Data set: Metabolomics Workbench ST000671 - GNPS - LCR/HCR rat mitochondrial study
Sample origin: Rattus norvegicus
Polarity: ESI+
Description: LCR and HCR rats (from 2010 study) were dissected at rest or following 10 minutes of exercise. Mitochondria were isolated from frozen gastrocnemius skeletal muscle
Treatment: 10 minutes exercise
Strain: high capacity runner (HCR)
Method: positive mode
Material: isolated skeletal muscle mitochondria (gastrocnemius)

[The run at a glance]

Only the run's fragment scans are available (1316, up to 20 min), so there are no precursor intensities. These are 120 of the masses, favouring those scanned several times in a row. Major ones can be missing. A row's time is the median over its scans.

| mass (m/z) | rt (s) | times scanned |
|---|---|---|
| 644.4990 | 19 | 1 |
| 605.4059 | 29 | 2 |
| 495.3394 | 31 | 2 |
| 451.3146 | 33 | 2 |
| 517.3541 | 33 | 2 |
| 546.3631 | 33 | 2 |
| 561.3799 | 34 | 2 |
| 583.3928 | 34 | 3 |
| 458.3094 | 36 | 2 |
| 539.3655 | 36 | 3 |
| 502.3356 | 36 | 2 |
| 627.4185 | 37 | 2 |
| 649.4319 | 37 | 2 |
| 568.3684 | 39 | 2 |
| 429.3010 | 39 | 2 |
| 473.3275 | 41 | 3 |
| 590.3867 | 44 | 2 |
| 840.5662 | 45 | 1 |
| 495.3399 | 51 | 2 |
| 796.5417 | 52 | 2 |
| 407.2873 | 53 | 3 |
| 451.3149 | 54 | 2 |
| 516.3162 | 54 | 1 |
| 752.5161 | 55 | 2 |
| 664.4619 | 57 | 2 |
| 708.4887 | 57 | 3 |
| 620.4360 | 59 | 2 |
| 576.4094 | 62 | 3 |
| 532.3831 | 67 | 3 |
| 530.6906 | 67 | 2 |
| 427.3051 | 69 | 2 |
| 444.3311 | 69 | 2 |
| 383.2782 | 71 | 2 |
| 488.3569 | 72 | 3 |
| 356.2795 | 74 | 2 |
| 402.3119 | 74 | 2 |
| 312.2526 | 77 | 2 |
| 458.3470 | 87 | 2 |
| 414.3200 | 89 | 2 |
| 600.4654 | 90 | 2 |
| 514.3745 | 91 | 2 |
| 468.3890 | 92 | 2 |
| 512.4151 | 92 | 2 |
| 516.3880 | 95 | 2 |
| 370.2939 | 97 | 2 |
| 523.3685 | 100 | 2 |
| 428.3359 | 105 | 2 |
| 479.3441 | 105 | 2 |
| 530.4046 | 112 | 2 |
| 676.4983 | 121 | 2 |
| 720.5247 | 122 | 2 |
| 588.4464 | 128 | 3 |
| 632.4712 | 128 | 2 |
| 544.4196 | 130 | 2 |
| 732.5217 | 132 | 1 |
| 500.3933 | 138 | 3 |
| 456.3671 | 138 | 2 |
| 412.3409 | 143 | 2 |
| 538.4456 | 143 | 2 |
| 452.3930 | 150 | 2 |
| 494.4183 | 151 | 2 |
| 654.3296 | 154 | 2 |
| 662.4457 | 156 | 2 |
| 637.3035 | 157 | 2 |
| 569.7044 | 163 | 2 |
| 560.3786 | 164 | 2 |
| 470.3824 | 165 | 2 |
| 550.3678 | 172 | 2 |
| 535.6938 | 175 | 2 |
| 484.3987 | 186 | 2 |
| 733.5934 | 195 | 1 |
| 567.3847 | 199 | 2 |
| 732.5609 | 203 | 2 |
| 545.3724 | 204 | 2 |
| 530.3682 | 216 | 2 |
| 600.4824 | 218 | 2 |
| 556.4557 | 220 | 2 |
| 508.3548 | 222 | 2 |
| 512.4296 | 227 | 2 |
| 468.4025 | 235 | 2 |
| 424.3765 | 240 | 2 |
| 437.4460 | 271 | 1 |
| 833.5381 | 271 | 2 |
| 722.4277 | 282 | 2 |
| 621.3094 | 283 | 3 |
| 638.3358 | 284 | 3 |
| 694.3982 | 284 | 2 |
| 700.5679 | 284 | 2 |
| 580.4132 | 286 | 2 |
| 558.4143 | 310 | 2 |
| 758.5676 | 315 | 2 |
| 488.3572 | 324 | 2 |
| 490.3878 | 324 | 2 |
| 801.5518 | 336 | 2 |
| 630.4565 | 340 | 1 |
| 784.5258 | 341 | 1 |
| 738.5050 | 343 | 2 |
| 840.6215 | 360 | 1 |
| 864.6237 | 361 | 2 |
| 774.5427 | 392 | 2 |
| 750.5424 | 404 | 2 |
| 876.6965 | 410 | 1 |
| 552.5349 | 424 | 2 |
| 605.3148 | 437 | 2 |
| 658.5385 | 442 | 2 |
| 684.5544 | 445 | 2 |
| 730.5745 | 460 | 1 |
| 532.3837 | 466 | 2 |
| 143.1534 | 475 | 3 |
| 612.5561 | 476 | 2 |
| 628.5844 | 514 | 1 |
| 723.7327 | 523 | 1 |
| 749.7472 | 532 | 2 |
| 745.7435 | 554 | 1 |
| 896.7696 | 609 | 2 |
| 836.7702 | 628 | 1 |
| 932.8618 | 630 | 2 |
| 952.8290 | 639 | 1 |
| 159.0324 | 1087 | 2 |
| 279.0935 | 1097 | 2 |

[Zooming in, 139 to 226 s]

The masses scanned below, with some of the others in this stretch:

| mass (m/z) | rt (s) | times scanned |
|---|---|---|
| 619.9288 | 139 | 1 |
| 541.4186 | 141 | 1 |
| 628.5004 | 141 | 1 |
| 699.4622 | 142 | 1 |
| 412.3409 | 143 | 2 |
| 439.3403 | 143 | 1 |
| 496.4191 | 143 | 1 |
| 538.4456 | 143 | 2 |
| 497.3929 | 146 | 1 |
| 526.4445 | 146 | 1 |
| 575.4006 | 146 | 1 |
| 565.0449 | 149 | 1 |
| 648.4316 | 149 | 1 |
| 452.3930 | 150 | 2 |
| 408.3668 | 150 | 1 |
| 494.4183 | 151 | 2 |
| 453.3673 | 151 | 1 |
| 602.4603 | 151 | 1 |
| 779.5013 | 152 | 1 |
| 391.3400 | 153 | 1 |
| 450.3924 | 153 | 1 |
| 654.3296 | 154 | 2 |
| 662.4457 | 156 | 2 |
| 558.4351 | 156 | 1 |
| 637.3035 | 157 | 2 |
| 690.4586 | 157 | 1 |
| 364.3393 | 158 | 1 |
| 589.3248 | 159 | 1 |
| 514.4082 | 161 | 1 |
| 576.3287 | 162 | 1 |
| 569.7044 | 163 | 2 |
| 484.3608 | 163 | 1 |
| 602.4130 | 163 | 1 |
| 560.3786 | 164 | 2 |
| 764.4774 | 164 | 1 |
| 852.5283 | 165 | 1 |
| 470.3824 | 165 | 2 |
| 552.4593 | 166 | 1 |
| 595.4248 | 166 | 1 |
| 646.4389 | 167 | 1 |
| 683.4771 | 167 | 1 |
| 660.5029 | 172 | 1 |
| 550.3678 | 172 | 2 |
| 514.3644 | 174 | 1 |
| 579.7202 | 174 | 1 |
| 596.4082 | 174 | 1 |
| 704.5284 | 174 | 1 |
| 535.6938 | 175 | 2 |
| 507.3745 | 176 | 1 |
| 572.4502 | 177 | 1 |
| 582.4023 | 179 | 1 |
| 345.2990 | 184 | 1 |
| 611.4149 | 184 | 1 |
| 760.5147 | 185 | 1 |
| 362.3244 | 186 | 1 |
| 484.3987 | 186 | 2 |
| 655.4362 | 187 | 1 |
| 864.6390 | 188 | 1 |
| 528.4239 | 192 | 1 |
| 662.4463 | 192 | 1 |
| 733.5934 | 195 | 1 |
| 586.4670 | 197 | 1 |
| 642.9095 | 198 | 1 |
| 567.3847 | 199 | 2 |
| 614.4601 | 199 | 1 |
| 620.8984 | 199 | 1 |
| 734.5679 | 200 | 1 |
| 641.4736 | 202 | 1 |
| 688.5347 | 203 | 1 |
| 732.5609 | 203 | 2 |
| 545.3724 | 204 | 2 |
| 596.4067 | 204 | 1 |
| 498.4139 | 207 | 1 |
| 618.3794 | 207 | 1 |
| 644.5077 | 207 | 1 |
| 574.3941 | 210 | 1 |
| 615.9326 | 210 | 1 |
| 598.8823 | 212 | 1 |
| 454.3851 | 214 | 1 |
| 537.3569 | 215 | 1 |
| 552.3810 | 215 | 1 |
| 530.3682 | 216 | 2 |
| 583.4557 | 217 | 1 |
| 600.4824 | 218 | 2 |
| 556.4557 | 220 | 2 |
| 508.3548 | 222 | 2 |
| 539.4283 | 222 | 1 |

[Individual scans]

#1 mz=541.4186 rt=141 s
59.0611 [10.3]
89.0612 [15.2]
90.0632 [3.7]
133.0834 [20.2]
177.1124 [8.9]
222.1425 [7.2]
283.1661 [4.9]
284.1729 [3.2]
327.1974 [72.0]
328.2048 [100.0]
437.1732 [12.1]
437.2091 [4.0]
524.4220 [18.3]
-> Ion formula probably C30H57N2O6+. Another ion of the same compound would help confirm this.

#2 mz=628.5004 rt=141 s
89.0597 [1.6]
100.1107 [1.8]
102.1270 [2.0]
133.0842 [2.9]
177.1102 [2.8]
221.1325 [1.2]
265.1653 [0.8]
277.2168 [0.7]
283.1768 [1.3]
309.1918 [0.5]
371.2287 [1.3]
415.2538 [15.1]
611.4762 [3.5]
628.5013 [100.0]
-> [M+NH4]+ of C32H66O10; a weak lead is CCCCCCCCCCCCCCOCCOCCOCCOCCOCCOCCOCCOCCOCCO or something close to it. (p = 0.50).
Assigned peaks:
89.0597 = C4H9O2+
221.1325 = C17H17+
265.1653 = C12H25O6+
277.2168 = C18H29O2+
371.2287 = C16H35O9+
415.2538 = C18H39O10+
628.5013 = C32H70NO10+ (precursor)
Possible structures for C32H66O10 [M+NH4]+ (probability):
0.44 CCCCCCCCCCCCCCOCCOCCOCCOCCOCCOCCOCCOCCOCCO
0.03 CCCCCCCCCCCCC(C)OCCOCCOCCOCCOCCOCCOCCOCCOCCO (in silico)
0.53 something else

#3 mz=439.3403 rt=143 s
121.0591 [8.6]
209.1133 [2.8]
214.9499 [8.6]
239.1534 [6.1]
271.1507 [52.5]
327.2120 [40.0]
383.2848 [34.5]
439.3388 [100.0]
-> Ion formula probably C26H47O5+. A better scan would help confirm this. Some main peaks are unassigned, so the spectrum may be mixed.

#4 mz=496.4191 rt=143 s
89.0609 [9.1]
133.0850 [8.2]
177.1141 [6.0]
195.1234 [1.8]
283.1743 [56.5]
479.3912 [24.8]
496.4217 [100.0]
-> Likely formula C26H54O7 ([M+NH4]+, ion C26H58NO7+). (p = 0.99).
Assigned peaks:
283.1743 = C12H27O7+
479.3912 = C26H55O7+ loss of NH3
496.4217 = C26H58NO7+ (precursor)

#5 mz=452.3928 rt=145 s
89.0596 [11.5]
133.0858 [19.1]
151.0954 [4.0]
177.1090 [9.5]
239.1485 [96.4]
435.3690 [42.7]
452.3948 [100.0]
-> Likely formula C24H50O6 ([M+NH4]+, ion C24H54NO6+). (p = 0.98).
Assigned peaks:
151.0954 = C6H15O4+
239.1485 = C10H23O6+
435.3690 = C24H51O6+ loss of NH3
452.3948 = C24H54NO6+ (precursor)
Possible structures for C24H50O6 [M+NH4]+ (probability):
0.43 CCCCCCCCCCCCCCOCCOCCOCCOCCOCCO
0.05 CCCCCCCCCCCCC(C)OCCOCCOCCOCCOCCO (in silico)
0.52 something else

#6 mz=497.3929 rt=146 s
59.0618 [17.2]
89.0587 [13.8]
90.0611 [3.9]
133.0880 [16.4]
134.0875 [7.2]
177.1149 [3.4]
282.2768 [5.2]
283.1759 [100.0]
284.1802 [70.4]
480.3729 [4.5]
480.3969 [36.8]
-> The ion is C28H53N2O5+. Another ion of the same compound would help confirm this. (p = 0.91).
Assigned peaks:
283.1759 = C15H25NO4+•

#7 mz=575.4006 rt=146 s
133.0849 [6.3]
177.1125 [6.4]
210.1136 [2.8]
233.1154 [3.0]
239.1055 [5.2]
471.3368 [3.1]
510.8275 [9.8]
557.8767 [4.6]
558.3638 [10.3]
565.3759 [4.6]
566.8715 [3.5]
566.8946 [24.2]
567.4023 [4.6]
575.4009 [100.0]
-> No formula scored well. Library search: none.

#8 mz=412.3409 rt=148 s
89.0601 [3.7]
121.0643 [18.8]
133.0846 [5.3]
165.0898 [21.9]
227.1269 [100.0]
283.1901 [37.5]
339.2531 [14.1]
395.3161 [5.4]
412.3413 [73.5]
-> The ion is C24H46NO4+. (p = 1.00).
Assigned peaks:
121.0643 = C8H9O+
165.0898 = C10H13O2+
227.1269 = C12H19O4+ loss of C12H27N
283.1901 = C16H27O4+ loss of C8H19N
339.2531 = C20H35O4+ loss of C4H11N
395.3161 = C24H43O4+ loss of NH3
412.3413 = C24H46NO4+ (precursor)

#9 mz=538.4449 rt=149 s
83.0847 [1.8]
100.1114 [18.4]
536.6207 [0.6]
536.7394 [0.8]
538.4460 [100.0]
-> Small ions: 100.1114 C6H14N+, 83.0847 C6H11+. Formula candidates: C32H60NO5+ 0.68. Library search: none.

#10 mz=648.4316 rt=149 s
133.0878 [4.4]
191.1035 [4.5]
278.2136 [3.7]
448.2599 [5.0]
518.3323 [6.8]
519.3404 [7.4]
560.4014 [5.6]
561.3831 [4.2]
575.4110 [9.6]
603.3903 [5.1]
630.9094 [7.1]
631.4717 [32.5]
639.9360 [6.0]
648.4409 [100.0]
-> No formula scored well. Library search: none.

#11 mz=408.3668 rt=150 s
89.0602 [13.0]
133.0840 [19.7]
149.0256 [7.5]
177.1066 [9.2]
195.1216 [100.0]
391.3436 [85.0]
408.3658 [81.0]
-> [M+NH4]+ of C22H46O5; a weak lead is 2-[2-[2-(2-tetradecoxyethoxy)ethoxy]ethoxy]ethanol, CCCCCCCCCCCCCCOCCOCCOCCOCCO or something close to it. A better scan would help confirm this. (p = 0.54).
Assigned peaks:
195.1216 = C8H19O5+
408.3658 = C22H50NO5+ (precursor)

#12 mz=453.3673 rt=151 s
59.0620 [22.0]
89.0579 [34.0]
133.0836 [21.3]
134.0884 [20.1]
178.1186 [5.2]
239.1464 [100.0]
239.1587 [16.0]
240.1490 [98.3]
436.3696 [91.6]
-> The ion is C26H49N2O4+. Another ion of the same compound would help confirm this.

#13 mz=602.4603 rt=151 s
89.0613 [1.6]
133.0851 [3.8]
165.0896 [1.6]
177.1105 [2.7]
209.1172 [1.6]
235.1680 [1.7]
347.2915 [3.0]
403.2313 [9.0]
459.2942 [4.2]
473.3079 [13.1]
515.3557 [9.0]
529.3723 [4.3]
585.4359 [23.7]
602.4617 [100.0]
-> Likely formula C33H60O8 ([M+NH4]+, ion C33H64NO8+). (p = 0.94). Class: Benzene and substituted derivatives.
Assigned peaks:
209.1172 = C12H17O3+
235.1680 = C15H23O2+
403.2313 = C20H35O8+ loss of C13H29N
459.2942 = C24H43O8+ loss of C9H21N
473.3079 = C25H45O8+ loss of C8H19N
515.3557 = C28H51O8+ loss of C5H13N
529.3723 = C29H53O8+ loss of C4H11N
585.4359 = C33H61O8+ loss of NH3
602.4617 = C33H64NO8+ (precursor)

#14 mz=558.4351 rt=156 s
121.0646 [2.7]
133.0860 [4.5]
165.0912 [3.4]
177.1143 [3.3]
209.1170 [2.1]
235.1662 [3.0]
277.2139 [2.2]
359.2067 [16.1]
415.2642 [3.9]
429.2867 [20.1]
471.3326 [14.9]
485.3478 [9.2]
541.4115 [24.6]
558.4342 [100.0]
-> Likely formula C31H56O7 ([M+NH4]+, ion C31H60NO7+). (p = 0.97).
Assigned peaks:
121.0646 = C8H9O+
165.0912 = C10H13O2+
209.1170 = C12H17O3+
359.2067 = C18H31O7+ loss of C13H29N
471.3326 = C26H47O7+ loss of C5H13N
485.3478 = C27H49O7+ loss of C4H11N
541.4115 = C31H57O7+ loss of NH3
558.4342 = C31H60NO7+ (precursor)

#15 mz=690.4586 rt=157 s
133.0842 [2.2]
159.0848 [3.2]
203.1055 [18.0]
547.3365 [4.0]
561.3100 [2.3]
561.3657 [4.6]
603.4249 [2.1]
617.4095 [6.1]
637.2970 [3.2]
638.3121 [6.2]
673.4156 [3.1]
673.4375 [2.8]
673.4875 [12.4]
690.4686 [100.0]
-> No formula scored well. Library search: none.

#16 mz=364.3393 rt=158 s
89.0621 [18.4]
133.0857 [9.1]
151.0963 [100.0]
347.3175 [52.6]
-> [M+NH4]+ of C20H42O4; probably 2-[2-(2-tetradecoxyethoxy)ethoxy]ethanol, CCCCCCCCCCCCCCOCCOCCOCCO or a near isomer. (p = 0.72).
Assigned peaks:
151.0963 = C6H15O4+

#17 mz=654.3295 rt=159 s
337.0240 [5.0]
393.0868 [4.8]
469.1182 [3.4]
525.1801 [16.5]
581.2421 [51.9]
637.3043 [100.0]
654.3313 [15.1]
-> [M+NH4]+ of C33H50O8P2; best candidate, uncertain: CC(C)(C)c1ccc(OP2(=O)OCC3(CO2)COP(=O)(Oc2ccc(C(C)(C)C)cc2C(C)(C)C)OC3)c(C(C)(C)C)c1. (p = 0.63).
Assigned peaks:
393.0868 = C15H23O8P2+
525.1801 = C25H35O8P2+ loss of C8H19N
581.2421 = C29H43O8P2+ loss of C4H11N
637.3043 = C33H51O8P2+ loss of NH3
654.3313 = C33H54NO8P2+ (precursor)
Possible structures for C33H50O8P2 [M+NH4]+ (probability):
0.63 CC(C)(C)c1ccc(OP2(=O)OCC3(CO2)COP(=O)(Oc2ccc(C(C)(C)C)cc2C(C)(C)C)OC3)c(C(C)(C)C)c1
0.37 something else

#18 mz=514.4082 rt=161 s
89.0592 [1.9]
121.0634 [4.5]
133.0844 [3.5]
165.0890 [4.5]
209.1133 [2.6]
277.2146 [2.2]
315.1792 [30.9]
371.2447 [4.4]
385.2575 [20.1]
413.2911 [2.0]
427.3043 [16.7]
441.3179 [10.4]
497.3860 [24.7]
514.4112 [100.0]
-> Likely formula C29H52O6 ([M+NH4]+, ion C29H56NO6+). (p = 0.87).
Assigned peaks:
277.2146 = C18H29O2+
315.1792 = C16H27O6+ loss of C13H29N
385.2575 = C21H37O6+ loss of C8H19N
413.2911 = C23H41O6+ loss of C6H15N
427.3043 = C24H43O6+ loss of C5H13N
441.3179 = C25H45O6+ loss of C4H11N
514.4112 = C29H56NO6+ (precursor)

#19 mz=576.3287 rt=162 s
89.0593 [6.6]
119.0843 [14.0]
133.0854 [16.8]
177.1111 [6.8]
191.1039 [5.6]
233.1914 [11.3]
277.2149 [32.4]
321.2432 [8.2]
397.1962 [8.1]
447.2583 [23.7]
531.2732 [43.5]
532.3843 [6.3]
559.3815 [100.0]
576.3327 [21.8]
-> Neutral losses: C2H7N to 531.2732. Small ions: 89.0593 C4H9O2+. No formula scored well. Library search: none.

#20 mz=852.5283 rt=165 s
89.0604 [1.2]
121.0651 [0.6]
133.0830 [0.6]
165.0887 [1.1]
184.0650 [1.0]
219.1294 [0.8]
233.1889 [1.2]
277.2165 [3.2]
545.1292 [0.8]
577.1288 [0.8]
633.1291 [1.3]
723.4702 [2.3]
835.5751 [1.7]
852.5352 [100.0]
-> Small ions: 121.0651 C8H9O+, 89.0604 C4H9O2+. No formula scored well. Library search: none.

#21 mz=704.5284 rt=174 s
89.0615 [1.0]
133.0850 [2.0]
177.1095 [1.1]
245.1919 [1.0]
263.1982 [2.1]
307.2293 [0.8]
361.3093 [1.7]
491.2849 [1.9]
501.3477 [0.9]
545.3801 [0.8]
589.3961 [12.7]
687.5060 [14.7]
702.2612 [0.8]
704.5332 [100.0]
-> Likely formula C38H70O10 ([M+NH4]+, ion C38H74NO10+). (p = 0.94). Class: Benzene and substituted derivatives.
Assigned peaks:
361.3093 = C24H41O2+
491.2849 = C24H43O10+
589.3961 = C31H57O10+ loss of C7H17N
687.5060 = C38H71O10+ loss of NH3
704.5332 = C38H74NO10+ (precursor)

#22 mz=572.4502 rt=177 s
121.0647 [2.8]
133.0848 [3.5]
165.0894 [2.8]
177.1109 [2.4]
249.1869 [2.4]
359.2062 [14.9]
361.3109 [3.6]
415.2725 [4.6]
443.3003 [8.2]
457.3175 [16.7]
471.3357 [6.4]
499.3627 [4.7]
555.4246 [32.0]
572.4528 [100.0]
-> Likely formula C32H58O7 ([M+NH4]+, ion C32H62NO7+). (p = 0.98).
Assigned peaks:
121.0647 = C8H9O+
359.2062 = C18H31O7+
443.3003 = C24H43O7+ loss of C8H19N
457.3175 = C25H45O7+ loss of C7H17N
499.3627 = C28H51O7+ loss of C4H11N
555.4246 = C32H59O7+ loss of NH3
572.4528 = C32H62NO7+ (precursor)
Possible structures for C32H58O7 [M+NH4]+ (probability):
0.18 CCCCCCOCCOCCOCCOCCOCCOCCOc1ccc(C(C)(C)CC(C)(C)C)cc1 (in silico)
0.82 something else

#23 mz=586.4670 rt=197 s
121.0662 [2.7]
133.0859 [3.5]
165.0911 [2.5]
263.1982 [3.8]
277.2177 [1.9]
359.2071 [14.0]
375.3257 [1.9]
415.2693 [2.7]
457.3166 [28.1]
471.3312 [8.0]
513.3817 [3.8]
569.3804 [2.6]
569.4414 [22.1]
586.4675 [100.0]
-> Likely formula C33H60O7 ([M+NH4]+, ion C33H64NO7+). (p = 0.98).
Assigned peaks:
165.0911 = C10H13O2+
359.2071 = C18H31O7+
415.2693 = C22H39O7+ loss of C11H25N
457.3166 = C25H45O7+ loss of C8H19N
471.3312 = C26H47O7+ loss of C7H17N
569.4414 = C33H61O7+ loss of NH3
586.4675 = C33H64NO7+ (precursor)

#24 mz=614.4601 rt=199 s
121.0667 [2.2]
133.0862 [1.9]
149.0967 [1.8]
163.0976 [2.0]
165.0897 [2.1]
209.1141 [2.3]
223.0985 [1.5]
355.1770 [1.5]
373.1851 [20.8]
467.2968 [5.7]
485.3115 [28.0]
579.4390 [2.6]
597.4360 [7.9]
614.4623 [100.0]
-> C33H61N5NaO4+ fits the precursor's mass; [M+Na]+ of C33H61N5O4. Structure not assigned.
Assigned peaks:
149.0967 = C10H13O+
163.0976 = C8H11N4+
209.1141 = C10H18NaO3+
373.1851 = C17H26N4NaO4+
485.3115 = C25H42N4NaO4+ loss of C8H19N
597.4360 = C33H58N4NaO4+ loss of NH3
614.4623 = C33H61N5NaO4+ (precursor)

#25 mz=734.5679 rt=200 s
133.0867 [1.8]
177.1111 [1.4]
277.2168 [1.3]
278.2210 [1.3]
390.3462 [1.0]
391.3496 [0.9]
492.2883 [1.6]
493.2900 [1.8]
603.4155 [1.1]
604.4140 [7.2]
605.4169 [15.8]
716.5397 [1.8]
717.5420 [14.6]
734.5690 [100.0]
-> The ion is C40H81NO8P+. (p = 1.00).
Assigned peaks:
277.2168 = C18H29O2+
493.2900 = C24H46O8P+
605.4169 = C32H62O8P+ loss of C8H19N
717.5420 = C40H78O8P+ loss of NH3
734.5690 = C40H81NO8P+ (precursor)

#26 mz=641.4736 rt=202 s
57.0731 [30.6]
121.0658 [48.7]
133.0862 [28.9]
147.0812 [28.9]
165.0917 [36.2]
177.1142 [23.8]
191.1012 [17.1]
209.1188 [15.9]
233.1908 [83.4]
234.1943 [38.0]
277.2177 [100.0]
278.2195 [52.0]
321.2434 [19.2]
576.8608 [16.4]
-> Small ions: 165.0917 C10H13O2+, 133.0862 C6H13O3+. No formula scored well. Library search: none.

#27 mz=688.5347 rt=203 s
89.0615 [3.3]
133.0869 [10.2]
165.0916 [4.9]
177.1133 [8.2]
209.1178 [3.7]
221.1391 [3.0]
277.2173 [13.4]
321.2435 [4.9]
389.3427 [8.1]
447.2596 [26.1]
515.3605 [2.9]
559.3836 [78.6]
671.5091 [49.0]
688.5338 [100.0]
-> Likely formula C38H70O9 ([M+NH4]+, ion C38H74NO9+). (p = 0.96).
Assigned peaks:
165.0916 = C10H13O2+
209.1178 = C12H17O3+
277.2173 = C18H29O2+
321.2435 = C20H33O3+
447.2596 = C22H39O9+
559.3836 = C30H55O9+ loss of C8H19N
671.5091 = C38H71O9+ loss of NH3
688.5338 = C38H74NO9+ (precursor)
Possible structures for C38H70O9 [M+NH4]+ (probability):
0.20 CC(C)(C)CC(C)(C)c1ccc(OCCOCCOCCOCCOCCOCCOCCOCCO)c(C(C)(C)CC(C)(C)C)c1 (in silico)
0.80 something else

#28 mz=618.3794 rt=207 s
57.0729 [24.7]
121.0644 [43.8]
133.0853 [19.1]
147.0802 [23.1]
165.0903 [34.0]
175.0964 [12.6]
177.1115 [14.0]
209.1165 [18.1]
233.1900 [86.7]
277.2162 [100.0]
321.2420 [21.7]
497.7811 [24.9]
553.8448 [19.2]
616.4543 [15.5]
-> Formula candidates: C38H52NO6+ 0.10. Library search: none.

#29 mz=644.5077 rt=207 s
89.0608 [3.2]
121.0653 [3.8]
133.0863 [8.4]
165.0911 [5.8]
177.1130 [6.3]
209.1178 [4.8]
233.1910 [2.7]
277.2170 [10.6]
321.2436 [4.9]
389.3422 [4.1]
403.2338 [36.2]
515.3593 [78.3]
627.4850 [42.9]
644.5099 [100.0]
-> Likely formula C36H66O8 ([M+NH4]+, ion C36H70NO8+). (p = 0.92).
Assigned peaks:
121.0653 = C8H9O+
165.0911 = C10H13O2+
209.1178 = C12H17O3+
277.2170 = C18H29O2+
321.2436 = C20H33O3+
403.2338 = C20H35O8+
515.3593 = C28H51O8+ loss of C8H19N
627.4850 = C36H67O8+ loss of NH3
644.5099 = C36H70NO8+ (precursor)
Possible structures for C36H66O8 [M+NH4]+ (probability):
0.17 CC(C)(C)CC(C)(C)c1ccc(OCCOCCOCCOCCOCCOCCOCCO)c(C(C)(C)CC(C)(C)C)c1 (in silico)
0.05 CCCCCCCCOCCOCCOCCOCCOCCOCCOCCOc1ccc(C(C)(C)CC(C)(C)C)cc1 (in silico)
0.78 something else

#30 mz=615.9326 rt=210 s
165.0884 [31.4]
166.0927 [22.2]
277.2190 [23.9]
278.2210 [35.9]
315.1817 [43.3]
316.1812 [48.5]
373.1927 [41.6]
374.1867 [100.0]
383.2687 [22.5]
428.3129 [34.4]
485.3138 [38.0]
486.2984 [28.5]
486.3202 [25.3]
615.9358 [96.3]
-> No formula scored well. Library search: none.

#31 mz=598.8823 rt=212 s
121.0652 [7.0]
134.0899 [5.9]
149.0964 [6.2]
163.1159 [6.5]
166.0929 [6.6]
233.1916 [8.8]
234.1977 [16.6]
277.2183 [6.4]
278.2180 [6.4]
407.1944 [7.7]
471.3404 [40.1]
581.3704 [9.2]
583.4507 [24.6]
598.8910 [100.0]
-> Small ions: 149.0964 C10H13O+, 121.0652 C8H9O+. No formula scored well. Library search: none.

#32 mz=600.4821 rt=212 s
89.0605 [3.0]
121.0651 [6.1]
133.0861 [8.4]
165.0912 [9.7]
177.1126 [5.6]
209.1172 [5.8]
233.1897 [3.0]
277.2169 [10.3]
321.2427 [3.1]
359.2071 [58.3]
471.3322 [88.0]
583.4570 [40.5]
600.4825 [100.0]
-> Likely formula C34H62O7 ([M+NH4]+, ion C34H66NO7+). (p = 0.95).
Assigned peaks:
121.0651 = C8H9O+
165.0912 = C10H13O2+
209.1172 = C12H17O3+
277.2169 = C18H29O2+
359.2071 = C18H31O7+
471.3322 = C26H47O7+ loss of C8H19N
583.4570 = C34H63O7+ loss of NH3
600.4825 = C34H66NO7+ (precursor)
Possible structures for C34H62O7 [M+NH4]+ (probability):
0.06 CC(C)(C)CC(C)(C)c1ccc(OCCOCCOCCOCCOCCOCCO)c(C(C)(C)CC(C)(C)C)c1 (in silico)
0.05 CCCCCCCCOCCOCCOCCOCCOCCOCCOc1ccc(C(C)(C)CC(C)(C)C)cc1 (in silico)
0.89 something else

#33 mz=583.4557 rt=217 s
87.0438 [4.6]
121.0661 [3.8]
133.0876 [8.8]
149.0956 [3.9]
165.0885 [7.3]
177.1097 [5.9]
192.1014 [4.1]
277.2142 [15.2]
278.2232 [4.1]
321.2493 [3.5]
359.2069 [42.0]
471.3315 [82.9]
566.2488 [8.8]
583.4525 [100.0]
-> Appears at about the same time as scan 32, and the two masses fit one molecule, C34H62O7, as [M+NH4]+ there and [M+H]+ here. So this ion is probably C34H63O7+.
Assigned peaks:
87.0438 = C4H7O2+
149.0956 = C10H13O+
277.2142 = C18H29O2+
359.2069 = C18H31O7+
471.3315 = C26H47O7+ loss of C8H16
583.4525 = C34H63O7+ (precursor)

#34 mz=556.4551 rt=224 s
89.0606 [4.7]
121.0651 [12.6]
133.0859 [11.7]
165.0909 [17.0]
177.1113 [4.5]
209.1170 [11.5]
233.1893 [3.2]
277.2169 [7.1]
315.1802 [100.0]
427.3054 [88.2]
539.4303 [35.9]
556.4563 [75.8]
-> Likely formula C32H58O6 ([M+NH4]+, ion C32H62NO6+). (p = 0.99).
Assigned peaks:
121.0651 = C8H9O+
165.0909 = C10H13O2+
209.1170 = C12H17O3+
277.2169 = C18H29O2+
315.1802 = C16H27O6+
427.3054 = C24H43O6+ loss of C8H19N
539.4303 = C32H59O6+ loss of NH3
556.4563 = C32H62NO6+ (precursor)
Possible structures for C32H58O6 [M+NH4]+ (probability):
0.13 CCCCCCCCOCCOCCOCCOCCOCCOc1ccc(C(C)(C)CC(C)(C)C)cc1 (in silico)
0.06 CCCCC(CC)COCCOCCOCCOCCOCCOc1ccc(C(C)(C)CC(C)(C)C)cc1 (in silico)
0.81 something else

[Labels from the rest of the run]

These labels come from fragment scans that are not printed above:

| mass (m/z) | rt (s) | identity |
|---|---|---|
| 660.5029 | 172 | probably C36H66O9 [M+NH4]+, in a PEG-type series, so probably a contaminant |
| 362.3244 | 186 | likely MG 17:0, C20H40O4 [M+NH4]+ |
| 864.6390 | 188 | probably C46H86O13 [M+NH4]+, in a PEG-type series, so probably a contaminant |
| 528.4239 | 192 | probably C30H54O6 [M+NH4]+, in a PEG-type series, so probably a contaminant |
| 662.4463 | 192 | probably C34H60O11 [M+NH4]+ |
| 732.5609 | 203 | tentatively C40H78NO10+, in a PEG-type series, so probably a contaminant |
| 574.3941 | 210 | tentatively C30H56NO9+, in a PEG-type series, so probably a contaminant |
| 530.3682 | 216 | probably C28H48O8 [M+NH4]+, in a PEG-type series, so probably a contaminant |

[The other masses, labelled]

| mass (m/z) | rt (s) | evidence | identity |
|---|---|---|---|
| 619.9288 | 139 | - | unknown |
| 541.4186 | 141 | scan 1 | tentatively C30H57N2O6+ |
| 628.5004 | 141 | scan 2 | tentatively CCCCCCCCCCCCCCOCCOCCOCCOCCOCCOCCOCCOCCOCCO or an isomer, C32H66O10 [M+NH4]+, usually a lab contaminant |
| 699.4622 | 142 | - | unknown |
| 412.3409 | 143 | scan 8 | C24H46NO4+, in a PEG-type series, so probably a contaminant |
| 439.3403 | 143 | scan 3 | tentatively C26H47O5+ (the spectrum may be mixed) |
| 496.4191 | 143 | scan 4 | probably C26H54O7 [M+NH4]+ |
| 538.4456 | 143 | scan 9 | unknown |
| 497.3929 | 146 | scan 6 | probably C28H53N2O5+ |
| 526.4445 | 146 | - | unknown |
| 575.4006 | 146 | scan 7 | unknown |
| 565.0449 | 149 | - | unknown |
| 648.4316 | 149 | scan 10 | unknown |
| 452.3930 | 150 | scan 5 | probably C24H50O6 [M+NH4]+ |
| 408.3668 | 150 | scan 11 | tentatively 2-[2-[2-(2-tetradecoxyethoxy)ethoxy]ethoxy]ethanol or an isomer, C22H46O5 [M+NH4]+, usually a lab contaminant |
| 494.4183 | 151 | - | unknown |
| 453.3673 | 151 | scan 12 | probably C26H49N2O4+ |
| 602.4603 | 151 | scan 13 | probably C33H60O8 [M+NH4]+, in a PEG-type series, so probably a contaminant |
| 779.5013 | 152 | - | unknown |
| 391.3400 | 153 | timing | probably [M+H]+ of the molecule that gives 408.3668 (C22H46O5), usually a lab contaminant |
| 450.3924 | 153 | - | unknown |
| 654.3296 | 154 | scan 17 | tentatively CC(C)(C)c1ccc(OP2(=O)OCC3(CO2)COP(=O)(Oc2ccc(C(C)(C)C)cc2C(C)(C)C)OC3)c(C(C)(C)C)c1, C33H50O8P2 [M+NH4]+, usually a lab contaminant |
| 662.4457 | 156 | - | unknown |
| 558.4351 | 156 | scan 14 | probably C31H56O7 [M+NH4]+, in a PEG-type series, so probably a contaminant |
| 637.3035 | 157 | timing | probably [M+H]+ of the molecule that gives 654.3296 (C33H50O8P2), usually a lab contaminant |
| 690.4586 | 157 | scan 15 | unknown |
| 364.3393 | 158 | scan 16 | likely 2-[2-(2-tetradecoxyethoxy)ethoxy]ethanol or an isomer, C20H42O4 [M+NH4]+, usually a lab contaminant |
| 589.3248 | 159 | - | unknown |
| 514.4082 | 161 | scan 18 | probably C29H52O6 [M+NH4]+, in a PEG-type series, so probably a contaminant |
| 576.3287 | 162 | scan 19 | unknown |
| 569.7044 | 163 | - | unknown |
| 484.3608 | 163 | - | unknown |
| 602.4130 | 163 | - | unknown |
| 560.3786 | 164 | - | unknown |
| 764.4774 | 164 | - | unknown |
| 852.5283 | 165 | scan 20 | unknown |
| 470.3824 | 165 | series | probably a PEG-type polymer or detergent, one of a series 44.026 Da apart in neutral mass |
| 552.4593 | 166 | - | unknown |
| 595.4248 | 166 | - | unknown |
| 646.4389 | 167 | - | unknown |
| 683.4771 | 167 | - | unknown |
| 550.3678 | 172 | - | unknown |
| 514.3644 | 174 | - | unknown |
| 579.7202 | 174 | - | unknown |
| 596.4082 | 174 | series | probably a PEG-type polymer or detergent, one of a series 44.026 Da apart in neutral mass |
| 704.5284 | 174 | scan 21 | probably C38H70O10 [M+NH4]+, in a PEG-type series, so probably a contaminant |
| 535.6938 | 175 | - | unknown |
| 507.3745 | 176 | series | probably a PEG-type polymer or detergent, one of a series 44.026 Da apart in neutral mass |
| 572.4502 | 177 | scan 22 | probably C32H58O7 [M+NH4]+, in a PEG-type series, so probably a contaminant |
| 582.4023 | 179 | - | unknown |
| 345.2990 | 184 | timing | probably [M+H]+ of the molecule that gives 362.3244 (likely MG 17:0) |
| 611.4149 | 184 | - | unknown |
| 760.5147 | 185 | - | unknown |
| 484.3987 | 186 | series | probably a PEG-type polymer or detergent, one of a series 44.026 Da apart in neutral mass |
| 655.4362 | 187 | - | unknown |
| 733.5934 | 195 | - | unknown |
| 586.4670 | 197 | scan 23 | probably C33H60O7 [M+NH4]+, in a PEG-type series, so probably a contaminant |
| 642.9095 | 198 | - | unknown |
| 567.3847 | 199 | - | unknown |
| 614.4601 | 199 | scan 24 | probably C33H61N5O4 [M+Na]+ |
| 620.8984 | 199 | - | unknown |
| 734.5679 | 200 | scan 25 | C40H81NO8P+ |
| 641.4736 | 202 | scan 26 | unknown |
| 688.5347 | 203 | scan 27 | probably C38H70O9 [M+NH4]+, in a PEG-type series, so probably a contaminant |
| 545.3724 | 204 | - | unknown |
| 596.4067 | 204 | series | probably a PEG-type polymer or detergent, one of a series 44.026 Da apart in neutral mass |
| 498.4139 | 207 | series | probably a PEG-type polymer or detergent, one of a series 44.026 Da apart in neutral mass |
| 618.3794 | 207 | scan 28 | unknown |
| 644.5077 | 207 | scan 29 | probably C36H66O8 [M+NH4]+, in a PEG-type series, so probably a contaminant |
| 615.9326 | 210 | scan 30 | unknown |
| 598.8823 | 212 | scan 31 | unknown |
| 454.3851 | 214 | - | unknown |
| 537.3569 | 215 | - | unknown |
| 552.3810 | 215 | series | probably a PEG-type polymer or detergent, one of a series 44.026 Da apart in neutral mass |
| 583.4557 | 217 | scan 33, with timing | probably [M+H]+ of the molecule that gives 600.4824 (C34H62O7), in a PEG-type series, so probably a contaminant |
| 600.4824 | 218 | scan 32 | probably C34H62O7 [M+NH4]+, in a PEG-type series, so probably a contaminant |
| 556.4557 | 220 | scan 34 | probably C32H58O6 [M+NH4]+, in a PEG-type series, so probably a contaminant |
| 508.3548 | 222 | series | probably a PEG-type polymer or detergent, one of a series 44.026 Da apart in neutral mass |
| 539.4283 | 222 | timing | probably [M+H]+ of the molecule that gives 556.4557 (C32H58O6), in a PEG-type series, so probably a contaminant |

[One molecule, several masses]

- At 150 s, 2 masses probably come from one molecule, tentatively 2-[2-[2-(2-tetradecoxyethoxy)ethoxy]ethoxy]ethanol or an isomer (C22H46O5), usually a lab contaminant: 408.3668 [M+NH4]+ and 391.3400 [M+H]+.
- At 154 s, 2 masses probably come from one molecule, tentatively CC(C)(C)c1ccc(OP2(=O)OCC3(CO2)COP(=O)(Oc2ccc(C(C)(C)C)cc2C(C)(C)C)OC3)c(C(C)(C)C)c1 (C33H50O8P2), usually a lab contaminant: 654.3296 [M+NH4]+ and 637.3035 [M+H]+.
- At 186 s, 2 masses probably come from one molecule, likely MG 17:0 (C20H40O4): 362.3244 [M+NH4]+ and 345.2990 [M+H]+.
- At 218 s, 2 masses probably come from one molecule, C34H62O7, in a PEG-type series, so probably a contaminant: 600.4824 [M+NH4]+ and 583.4557 [M+H]+.
- At 220 s, 2 masses probably come from one molecule, C32H58O6, in a PEG-type series, so probably a contaminant: 556.4557 [M+NH4]+ and 539.4283 [M+H]+.